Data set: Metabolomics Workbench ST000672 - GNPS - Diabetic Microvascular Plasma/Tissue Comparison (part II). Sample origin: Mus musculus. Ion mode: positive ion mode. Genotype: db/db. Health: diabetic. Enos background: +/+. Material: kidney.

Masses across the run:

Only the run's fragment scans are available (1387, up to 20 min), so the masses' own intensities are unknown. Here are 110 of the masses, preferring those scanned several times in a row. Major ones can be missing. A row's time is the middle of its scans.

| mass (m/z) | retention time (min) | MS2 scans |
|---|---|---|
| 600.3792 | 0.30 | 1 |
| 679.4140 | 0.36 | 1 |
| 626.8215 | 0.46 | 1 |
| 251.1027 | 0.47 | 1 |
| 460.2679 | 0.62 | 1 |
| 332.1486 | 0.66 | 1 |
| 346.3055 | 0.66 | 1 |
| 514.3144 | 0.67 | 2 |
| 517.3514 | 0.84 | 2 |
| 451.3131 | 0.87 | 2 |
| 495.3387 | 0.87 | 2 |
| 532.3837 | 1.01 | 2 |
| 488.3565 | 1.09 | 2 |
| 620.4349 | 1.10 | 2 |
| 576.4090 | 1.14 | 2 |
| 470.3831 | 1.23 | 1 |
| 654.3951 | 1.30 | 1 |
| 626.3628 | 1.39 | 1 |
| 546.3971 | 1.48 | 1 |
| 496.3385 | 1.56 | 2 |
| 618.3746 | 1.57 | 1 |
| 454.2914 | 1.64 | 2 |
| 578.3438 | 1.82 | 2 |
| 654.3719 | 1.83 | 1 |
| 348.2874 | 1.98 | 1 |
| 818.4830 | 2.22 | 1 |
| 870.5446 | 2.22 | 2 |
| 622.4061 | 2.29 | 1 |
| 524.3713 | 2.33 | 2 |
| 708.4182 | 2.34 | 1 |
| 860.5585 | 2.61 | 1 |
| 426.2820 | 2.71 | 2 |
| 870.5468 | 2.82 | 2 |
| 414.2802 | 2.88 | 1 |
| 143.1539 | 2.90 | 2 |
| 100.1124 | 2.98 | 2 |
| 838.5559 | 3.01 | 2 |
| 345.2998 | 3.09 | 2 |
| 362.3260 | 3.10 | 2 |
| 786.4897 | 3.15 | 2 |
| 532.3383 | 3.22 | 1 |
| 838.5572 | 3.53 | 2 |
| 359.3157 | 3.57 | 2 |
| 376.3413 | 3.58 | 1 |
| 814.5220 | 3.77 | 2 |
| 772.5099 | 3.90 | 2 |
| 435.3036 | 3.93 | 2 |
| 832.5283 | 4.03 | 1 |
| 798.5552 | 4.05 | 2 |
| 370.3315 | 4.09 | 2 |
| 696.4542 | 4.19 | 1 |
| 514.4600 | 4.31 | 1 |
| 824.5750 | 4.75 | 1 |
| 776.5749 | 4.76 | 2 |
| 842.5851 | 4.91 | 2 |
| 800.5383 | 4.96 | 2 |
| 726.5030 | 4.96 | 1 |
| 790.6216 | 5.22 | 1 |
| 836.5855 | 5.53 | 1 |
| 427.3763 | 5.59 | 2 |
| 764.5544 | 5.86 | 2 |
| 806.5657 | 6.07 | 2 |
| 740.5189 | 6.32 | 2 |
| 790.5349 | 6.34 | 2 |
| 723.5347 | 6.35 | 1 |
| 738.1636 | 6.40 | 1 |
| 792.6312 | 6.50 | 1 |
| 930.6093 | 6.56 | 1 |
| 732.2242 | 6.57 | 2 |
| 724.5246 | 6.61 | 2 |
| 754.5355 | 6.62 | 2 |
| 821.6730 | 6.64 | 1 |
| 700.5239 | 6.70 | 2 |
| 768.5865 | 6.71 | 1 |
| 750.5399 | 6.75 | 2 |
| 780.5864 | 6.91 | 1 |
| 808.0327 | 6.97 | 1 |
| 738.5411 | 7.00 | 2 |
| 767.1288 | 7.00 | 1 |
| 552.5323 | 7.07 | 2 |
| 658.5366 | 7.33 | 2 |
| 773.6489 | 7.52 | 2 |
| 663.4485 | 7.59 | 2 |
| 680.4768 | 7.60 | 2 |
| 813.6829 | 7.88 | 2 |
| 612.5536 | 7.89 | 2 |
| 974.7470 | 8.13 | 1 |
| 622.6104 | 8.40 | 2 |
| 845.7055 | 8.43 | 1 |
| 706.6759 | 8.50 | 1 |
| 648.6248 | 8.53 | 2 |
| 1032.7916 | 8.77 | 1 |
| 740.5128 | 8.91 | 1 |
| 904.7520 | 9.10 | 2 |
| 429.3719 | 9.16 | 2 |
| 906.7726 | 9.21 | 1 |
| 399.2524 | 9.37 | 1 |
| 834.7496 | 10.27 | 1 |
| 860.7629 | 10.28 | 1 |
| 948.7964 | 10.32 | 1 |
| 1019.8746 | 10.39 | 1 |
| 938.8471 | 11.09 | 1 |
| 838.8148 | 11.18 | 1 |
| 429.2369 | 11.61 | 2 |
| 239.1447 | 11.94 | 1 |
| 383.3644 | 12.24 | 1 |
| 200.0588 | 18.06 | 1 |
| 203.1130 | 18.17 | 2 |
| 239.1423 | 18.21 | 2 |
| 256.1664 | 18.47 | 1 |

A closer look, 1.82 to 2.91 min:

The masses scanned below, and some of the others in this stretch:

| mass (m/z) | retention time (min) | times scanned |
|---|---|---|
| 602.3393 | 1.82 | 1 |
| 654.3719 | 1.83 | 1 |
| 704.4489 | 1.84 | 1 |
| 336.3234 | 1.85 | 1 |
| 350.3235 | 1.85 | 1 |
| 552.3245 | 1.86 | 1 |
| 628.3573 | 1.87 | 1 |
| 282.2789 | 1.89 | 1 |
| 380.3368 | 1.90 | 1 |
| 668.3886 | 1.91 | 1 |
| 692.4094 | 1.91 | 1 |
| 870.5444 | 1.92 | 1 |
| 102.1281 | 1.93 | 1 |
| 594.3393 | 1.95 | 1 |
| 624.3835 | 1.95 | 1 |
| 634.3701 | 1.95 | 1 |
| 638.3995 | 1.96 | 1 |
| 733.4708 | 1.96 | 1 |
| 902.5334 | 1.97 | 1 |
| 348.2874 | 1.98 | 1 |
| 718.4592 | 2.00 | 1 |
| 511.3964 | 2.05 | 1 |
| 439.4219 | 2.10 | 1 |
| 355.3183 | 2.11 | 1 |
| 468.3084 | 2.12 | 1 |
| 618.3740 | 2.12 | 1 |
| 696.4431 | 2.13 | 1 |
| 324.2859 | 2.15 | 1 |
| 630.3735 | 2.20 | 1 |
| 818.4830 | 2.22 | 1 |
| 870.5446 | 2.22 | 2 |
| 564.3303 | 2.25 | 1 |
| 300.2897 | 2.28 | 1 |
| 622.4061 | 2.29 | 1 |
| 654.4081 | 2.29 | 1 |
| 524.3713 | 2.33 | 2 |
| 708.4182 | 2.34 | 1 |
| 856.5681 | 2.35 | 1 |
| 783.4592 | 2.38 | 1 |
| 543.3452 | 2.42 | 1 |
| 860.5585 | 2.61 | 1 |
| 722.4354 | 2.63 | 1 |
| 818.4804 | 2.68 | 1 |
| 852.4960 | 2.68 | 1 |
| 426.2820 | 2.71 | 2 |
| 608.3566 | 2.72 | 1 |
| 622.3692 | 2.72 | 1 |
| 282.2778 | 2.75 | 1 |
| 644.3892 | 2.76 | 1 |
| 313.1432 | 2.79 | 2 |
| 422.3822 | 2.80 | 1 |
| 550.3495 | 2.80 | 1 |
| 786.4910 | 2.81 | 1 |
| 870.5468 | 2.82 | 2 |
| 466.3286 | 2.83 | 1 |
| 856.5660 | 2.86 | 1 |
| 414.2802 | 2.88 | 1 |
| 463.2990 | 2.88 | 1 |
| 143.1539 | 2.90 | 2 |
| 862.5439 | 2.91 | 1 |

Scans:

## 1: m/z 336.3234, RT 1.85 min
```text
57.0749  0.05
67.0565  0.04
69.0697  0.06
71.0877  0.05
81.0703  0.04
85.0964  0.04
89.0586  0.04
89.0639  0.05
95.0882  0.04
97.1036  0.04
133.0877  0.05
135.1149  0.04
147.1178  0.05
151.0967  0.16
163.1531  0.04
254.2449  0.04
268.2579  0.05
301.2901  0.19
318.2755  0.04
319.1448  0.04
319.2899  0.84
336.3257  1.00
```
Ion formula probably C22H42NO+.

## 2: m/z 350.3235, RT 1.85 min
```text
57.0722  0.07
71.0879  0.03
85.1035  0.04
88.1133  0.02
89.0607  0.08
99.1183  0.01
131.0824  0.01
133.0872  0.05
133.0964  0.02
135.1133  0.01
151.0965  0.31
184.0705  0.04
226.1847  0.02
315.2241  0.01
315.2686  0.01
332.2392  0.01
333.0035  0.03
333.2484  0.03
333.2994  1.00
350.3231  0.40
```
Ion formula probably C19H44NO4+. A better scan would help confirm this. Estimated probability 0.65.
Annotated peaks:
m/z 151.0965 C6H15O4+
m/z 333.2994 C19H41O4+ (loss of NH3)
m/z 350.3231 precursor
Chance of each structure for C19H40O4 [M+NH4]+:
9% 2-[2-(2-tridecoxyethoxy)ethoxy]ethanol, CCCCCCCCCCCCCOCCOCCOCCO
3% 2-[2-[2-(11-methyldodecoxy)ethoxy]ethoxy]ethanol, CC(C)CCCCCCCCCCOCCOCCOCCO
88% not listed

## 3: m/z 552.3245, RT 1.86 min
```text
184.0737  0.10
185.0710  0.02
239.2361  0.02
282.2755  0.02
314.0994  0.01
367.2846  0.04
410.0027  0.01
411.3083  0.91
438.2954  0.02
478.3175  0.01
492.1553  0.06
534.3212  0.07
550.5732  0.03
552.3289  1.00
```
Ion formula probably C26H51NO9P+. Estimated probability 0.74. Class: Glycerophospholipids.
Annotated peaks:
m/z 367.2846 C22H39O4+
m/z 411.3083 C24H43O5+
m/z 534.3212 C26H49NO8P+ (loss of H2O)
m/z 552.3289 precursor

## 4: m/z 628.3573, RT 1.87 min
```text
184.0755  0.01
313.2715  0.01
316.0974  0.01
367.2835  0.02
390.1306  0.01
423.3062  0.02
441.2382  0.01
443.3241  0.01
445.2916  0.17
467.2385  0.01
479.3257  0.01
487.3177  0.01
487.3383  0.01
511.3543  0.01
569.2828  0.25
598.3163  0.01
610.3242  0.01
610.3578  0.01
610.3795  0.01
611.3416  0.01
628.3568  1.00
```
A weak lead: PC 22:2;O, C30H56NO9P, [M+Na]+. Estimated probability 0.63.
Annotated peaks:
m/z 423.3062 C23H44NaO5+
m/z 487.3383 C28H48NaO5+
m/z 569.2828 C27H47NaO9P+ (loss of C3H9N)
m/z 628.3568 precursor

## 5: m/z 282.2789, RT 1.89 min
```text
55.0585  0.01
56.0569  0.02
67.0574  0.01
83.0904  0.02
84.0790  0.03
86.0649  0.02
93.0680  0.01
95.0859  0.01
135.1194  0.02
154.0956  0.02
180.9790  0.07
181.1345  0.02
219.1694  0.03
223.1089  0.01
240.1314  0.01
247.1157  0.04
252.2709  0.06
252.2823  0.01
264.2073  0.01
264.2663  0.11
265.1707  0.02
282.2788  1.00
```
Ion formula probably C18H36NO+.

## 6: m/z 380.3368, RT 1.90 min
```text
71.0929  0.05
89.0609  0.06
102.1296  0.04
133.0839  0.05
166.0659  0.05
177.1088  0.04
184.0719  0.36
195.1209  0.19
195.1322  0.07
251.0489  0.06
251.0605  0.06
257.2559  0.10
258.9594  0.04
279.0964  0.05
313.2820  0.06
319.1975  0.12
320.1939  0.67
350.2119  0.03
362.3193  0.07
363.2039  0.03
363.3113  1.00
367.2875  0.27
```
Precursor loses NH3 to 363.3113. Fragments with one fitting formula: 89.0609 C4H9O2+.

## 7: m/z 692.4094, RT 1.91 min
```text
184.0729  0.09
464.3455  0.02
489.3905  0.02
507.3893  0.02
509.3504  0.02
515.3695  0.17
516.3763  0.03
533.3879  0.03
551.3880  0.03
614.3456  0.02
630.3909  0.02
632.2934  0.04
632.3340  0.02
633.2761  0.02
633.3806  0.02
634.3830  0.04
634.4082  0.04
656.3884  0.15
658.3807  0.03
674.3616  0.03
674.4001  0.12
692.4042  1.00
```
Formula candidates: C34H63NO11P+ 0.78. Top candidate: [M+H]+ of C34H62NO11P. If C34H63NO11P+: fragment formulas: 674.4001 C34H61NO10P+, 656.3884 C34H59NO9P+, 634.4082 C32H61NO9P+, 633.3806 C32H58O10P+, 614.3456 C31H53NO9P+, 551.3880 C32H56O5P+, 507.3893 C27H55O8+, 489.3905 C31H53O4+. Precursor loses H2O to 674.4001.

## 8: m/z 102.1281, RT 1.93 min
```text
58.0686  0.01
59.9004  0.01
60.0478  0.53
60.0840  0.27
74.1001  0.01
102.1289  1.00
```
Ion formula probably C6H16N+.

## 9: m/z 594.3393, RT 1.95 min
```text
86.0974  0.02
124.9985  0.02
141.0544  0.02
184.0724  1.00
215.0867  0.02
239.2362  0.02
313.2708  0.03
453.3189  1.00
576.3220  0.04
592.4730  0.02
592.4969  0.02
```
Composition C28H53NO10P+; not identified further. Estimated probability 0.98. Class: Glycerophospholipids.
Annotated peaks:
m/z 453.3189 C26H45O6+

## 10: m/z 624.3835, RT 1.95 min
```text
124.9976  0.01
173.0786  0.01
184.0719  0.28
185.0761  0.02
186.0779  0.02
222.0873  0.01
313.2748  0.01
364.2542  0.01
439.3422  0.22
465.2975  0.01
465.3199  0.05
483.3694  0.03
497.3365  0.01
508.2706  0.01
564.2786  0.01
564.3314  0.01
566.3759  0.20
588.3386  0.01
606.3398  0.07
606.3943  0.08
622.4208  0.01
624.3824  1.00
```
Composition C30H59NO10P+; not identified further. Estimated probability 0.92. Class: Glycerophospholipids.
Annotated peaks:
m/z 439.3422 C26H47O5+
m/z 465.3199 C27H45O6+
m/z 483.3694 C28H51O6+
m/z 497.3365 C28H50O5P+
m/z 508.2706 C23H43NO9P+
m/z 624.3824 precursor

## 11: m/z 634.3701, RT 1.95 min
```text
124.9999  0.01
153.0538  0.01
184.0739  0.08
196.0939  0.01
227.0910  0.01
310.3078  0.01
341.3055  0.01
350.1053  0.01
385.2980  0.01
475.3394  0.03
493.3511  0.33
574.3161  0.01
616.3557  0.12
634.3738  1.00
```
Composition C31H57NO10P+; not identified further. Estimated probability 0.95. Class: Glycerophospholipids.
Annotated peaks:
m/z 475.3394 C29H47O5+
m/z 493.3511 C29H49O6+
m/z 634.3738 precursor

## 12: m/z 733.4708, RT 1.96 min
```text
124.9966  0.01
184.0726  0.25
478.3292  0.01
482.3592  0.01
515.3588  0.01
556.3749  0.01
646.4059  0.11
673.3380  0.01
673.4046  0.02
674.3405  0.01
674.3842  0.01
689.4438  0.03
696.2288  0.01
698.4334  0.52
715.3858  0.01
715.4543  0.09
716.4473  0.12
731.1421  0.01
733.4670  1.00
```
Formula candidates: C39H65N4O9+ 0.43. Precursor loses NH3 to 716.4473.

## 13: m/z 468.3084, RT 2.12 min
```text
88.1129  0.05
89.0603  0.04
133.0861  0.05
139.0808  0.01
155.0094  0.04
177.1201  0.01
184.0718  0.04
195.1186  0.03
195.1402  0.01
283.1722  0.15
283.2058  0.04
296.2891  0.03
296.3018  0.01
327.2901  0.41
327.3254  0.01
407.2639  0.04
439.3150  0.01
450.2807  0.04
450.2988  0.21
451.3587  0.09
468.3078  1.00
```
Composition C22H47NO7P+; not identified further. Estimated probability 1.00.
Annotated peaks:
m/z 88.1129 C5H14N+
m/z 89.0603 C4H9O2+
m/z 133.0861 C6H13O3+
m/z 155.0094 C3H8O5P+
m/z 327.2901 C20H39O3+
m/z 450.2988 C22H45NO6P+ (loss of H2O)
m/z 468.3078 precursor

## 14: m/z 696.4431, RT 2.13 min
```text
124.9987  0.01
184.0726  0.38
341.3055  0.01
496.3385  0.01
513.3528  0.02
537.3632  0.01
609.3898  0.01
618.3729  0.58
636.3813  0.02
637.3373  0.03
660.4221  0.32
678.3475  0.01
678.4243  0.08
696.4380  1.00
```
Formula candidates: C34H67NO11P+ 0.24.

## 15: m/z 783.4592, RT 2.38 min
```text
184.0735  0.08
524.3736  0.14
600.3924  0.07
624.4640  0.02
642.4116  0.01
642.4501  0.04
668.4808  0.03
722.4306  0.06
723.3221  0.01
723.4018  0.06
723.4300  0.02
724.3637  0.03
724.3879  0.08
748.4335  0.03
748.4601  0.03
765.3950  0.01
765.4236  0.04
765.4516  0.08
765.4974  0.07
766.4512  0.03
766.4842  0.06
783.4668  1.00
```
Precursor loses H2O to 765.4516, C3H9N to 724.3879.

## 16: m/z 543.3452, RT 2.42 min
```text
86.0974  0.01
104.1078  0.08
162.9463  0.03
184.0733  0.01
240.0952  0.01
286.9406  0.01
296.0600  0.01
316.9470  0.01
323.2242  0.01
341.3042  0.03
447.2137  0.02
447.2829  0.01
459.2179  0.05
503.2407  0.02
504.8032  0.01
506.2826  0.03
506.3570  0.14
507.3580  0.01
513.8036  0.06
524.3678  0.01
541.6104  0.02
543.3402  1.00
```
Fragments with one fitting formula: 104.1078 C5H14NO+, 86.0974 C5H12N+.

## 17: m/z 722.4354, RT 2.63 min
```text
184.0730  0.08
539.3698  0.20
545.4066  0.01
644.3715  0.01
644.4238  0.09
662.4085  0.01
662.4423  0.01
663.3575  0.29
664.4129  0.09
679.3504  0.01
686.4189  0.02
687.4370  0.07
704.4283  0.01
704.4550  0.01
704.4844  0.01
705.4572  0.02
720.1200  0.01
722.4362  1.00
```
Formula candidates: C39H65NO9P+ 0.52. Top candidate: [M+H]+ of C39H64NO9P.

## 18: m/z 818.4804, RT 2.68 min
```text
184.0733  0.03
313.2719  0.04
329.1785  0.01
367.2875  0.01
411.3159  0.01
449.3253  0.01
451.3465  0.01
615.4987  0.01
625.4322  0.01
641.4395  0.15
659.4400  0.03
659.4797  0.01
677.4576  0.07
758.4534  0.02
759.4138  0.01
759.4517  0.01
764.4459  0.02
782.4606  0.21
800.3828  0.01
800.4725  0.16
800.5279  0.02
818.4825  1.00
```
Ion formula probably C48H68NO10+. Estimated probability 0.52.
Annotated peaks:
m/z 313.2719 C19H37O3+
m/z 449.3253 C27H45O5+
m/z 625.4322 C35H61O9+
m/z 659.4400 C38H61NO8+•
m/z 659.4797 C47H63O2+
m/z 759.4138 C45H59O10+ (loss of C3H9N)
m/z 759.4517 C46H63O9+ (loss of C2H5NO)
m/z 782.4606 C48H64NO8+ (loss of 2 H2O)
m/z 800.4725 C48H66NO9+ (loss of H2O)
m/z 818.4825 precursor

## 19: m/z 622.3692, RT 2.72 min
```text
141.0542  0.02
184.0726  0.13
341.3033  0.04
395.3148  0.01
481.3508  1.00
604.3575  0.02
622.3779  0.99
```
Formula candidates: C30H57NO10P+ 0.58. Top candidate: [M+H]+ of C30H56NO10P. Precursor loses C2H8NO4P to 481.3508.

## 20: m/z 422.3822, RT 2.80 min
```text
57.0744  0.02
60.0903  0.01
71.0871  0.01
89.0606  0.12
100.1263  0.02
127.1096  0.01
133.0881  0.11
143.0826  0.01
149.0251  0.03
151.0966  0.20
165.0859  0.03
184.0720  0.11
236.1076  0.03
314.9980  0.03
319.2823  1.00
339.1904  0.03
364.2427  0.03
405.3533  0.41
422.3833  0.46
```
Ion C23H52NO5+, likely [M+NH4]+ of C23H48O5; structure open. Estimated probability 0.96.
Annotated peaks:
m/z 151.0966 C6H15O4+
m/z 319.2823 C18H39O4+
m/z 422.3833 precursor

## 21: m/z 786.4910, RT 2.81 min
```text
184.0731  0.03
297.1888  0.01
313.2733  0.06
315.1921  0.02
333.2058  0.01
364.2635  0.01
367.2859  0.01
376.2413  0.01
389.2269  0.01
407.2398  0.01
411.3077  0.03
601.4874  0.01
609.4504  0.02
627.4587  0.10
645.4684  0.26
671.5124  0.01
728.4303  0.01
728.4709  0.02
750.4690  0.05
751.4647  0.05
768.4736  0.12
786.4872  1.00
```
Ion formula probably C41H73NO11P+.

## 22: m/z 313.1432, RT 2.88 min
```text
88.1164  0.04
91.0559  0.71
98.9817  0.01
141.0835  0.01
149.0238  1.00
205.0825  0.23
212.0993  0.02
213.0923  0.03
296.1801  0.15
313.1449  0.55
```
Ion formula probably C19H21O4+. A better scan would help confirm this.

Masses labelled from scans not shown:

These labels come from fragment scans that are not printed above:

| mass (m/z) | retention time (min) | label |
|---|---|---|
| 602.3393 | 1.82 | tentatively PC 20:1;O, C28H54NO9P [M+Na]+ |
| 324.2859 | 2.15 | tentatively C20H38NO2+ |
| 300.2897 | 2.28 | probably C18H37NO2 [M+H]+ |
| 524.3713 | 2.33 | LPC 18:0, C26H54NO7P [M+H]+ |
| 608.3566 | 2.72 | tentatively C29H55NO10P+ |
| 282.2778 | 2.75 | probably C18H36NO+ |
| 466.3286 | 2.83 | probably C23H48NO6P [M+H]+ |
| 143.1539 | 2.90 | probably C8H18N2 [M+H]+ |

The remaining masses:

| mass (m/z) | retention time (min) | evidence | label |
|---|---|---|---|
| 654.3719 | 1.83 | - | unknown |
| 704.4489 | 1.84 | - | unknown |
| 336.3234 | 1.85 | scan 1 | tentatively C22H42NO+ |
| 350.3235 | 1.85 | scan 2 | tentatively C19H44NO4+ |
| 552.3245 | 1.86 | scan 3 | tentatively C26H51NO9P+ |
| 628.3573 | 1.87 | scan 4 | tentatively PC 22:2;O, C30H56NO9P [M+Na]+ |
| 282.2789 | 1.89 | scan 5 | tentatively C18H36NO+ |
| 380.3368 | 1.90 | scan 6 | unknown |
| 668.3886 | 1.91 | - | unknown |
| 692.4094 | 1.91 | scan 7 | unknown |
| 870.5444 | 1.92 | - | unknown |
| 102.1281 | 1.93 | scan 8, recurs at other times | tentatively C6H16N+ (perhaps background, or a peak's tail) |
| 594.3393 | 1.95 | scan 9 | C28H53NO10P+ |
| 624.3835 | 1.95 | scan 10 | C30H59NO10P+ |
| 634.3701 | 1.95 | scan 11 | C31H57NO10P+ |
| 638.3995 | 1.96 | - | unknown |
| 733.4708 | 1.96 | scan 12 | unknown |
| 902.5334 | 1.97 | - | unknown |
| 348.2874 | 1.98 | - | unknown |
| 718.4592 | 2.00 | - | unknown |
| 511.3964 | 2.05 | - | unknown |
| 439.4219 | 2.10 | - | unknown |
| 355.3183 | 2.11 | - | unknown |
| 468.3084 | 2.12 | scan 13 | C22H47NO7P+ |
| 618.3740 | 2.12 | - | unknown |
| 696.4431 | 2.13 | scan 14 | unknown |
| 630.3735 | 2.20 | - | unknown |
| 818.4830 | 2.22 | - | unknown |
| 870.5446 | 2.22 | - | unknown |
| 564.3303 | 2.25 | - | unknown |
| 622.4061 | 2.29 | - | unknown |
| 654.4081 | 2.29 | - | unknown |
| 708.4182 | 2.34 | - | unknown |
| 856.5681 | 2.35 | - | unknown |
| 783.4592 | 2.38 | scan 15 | unknown |
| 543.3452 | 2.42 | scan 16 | unknown |
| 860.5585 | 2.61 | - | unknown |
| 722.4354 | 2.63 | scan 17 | unknown |
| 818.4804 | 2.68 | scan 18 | tentatively C48H68NO10+ |
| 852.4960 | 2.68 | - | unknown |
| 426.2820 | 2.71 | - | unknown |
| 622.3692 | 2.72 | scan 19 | unknown |
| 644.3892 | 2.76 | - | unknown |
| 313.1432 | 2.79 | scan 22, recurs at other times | tentatively C19H21O4+ (perhaps background, or a peak's tail) |
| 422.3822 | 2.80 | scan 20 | probably C23H48O5 [M+NH4]+ |
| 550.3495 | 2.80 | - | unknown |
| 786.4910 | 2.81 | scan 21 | tentatively C41H73NO11P+ |
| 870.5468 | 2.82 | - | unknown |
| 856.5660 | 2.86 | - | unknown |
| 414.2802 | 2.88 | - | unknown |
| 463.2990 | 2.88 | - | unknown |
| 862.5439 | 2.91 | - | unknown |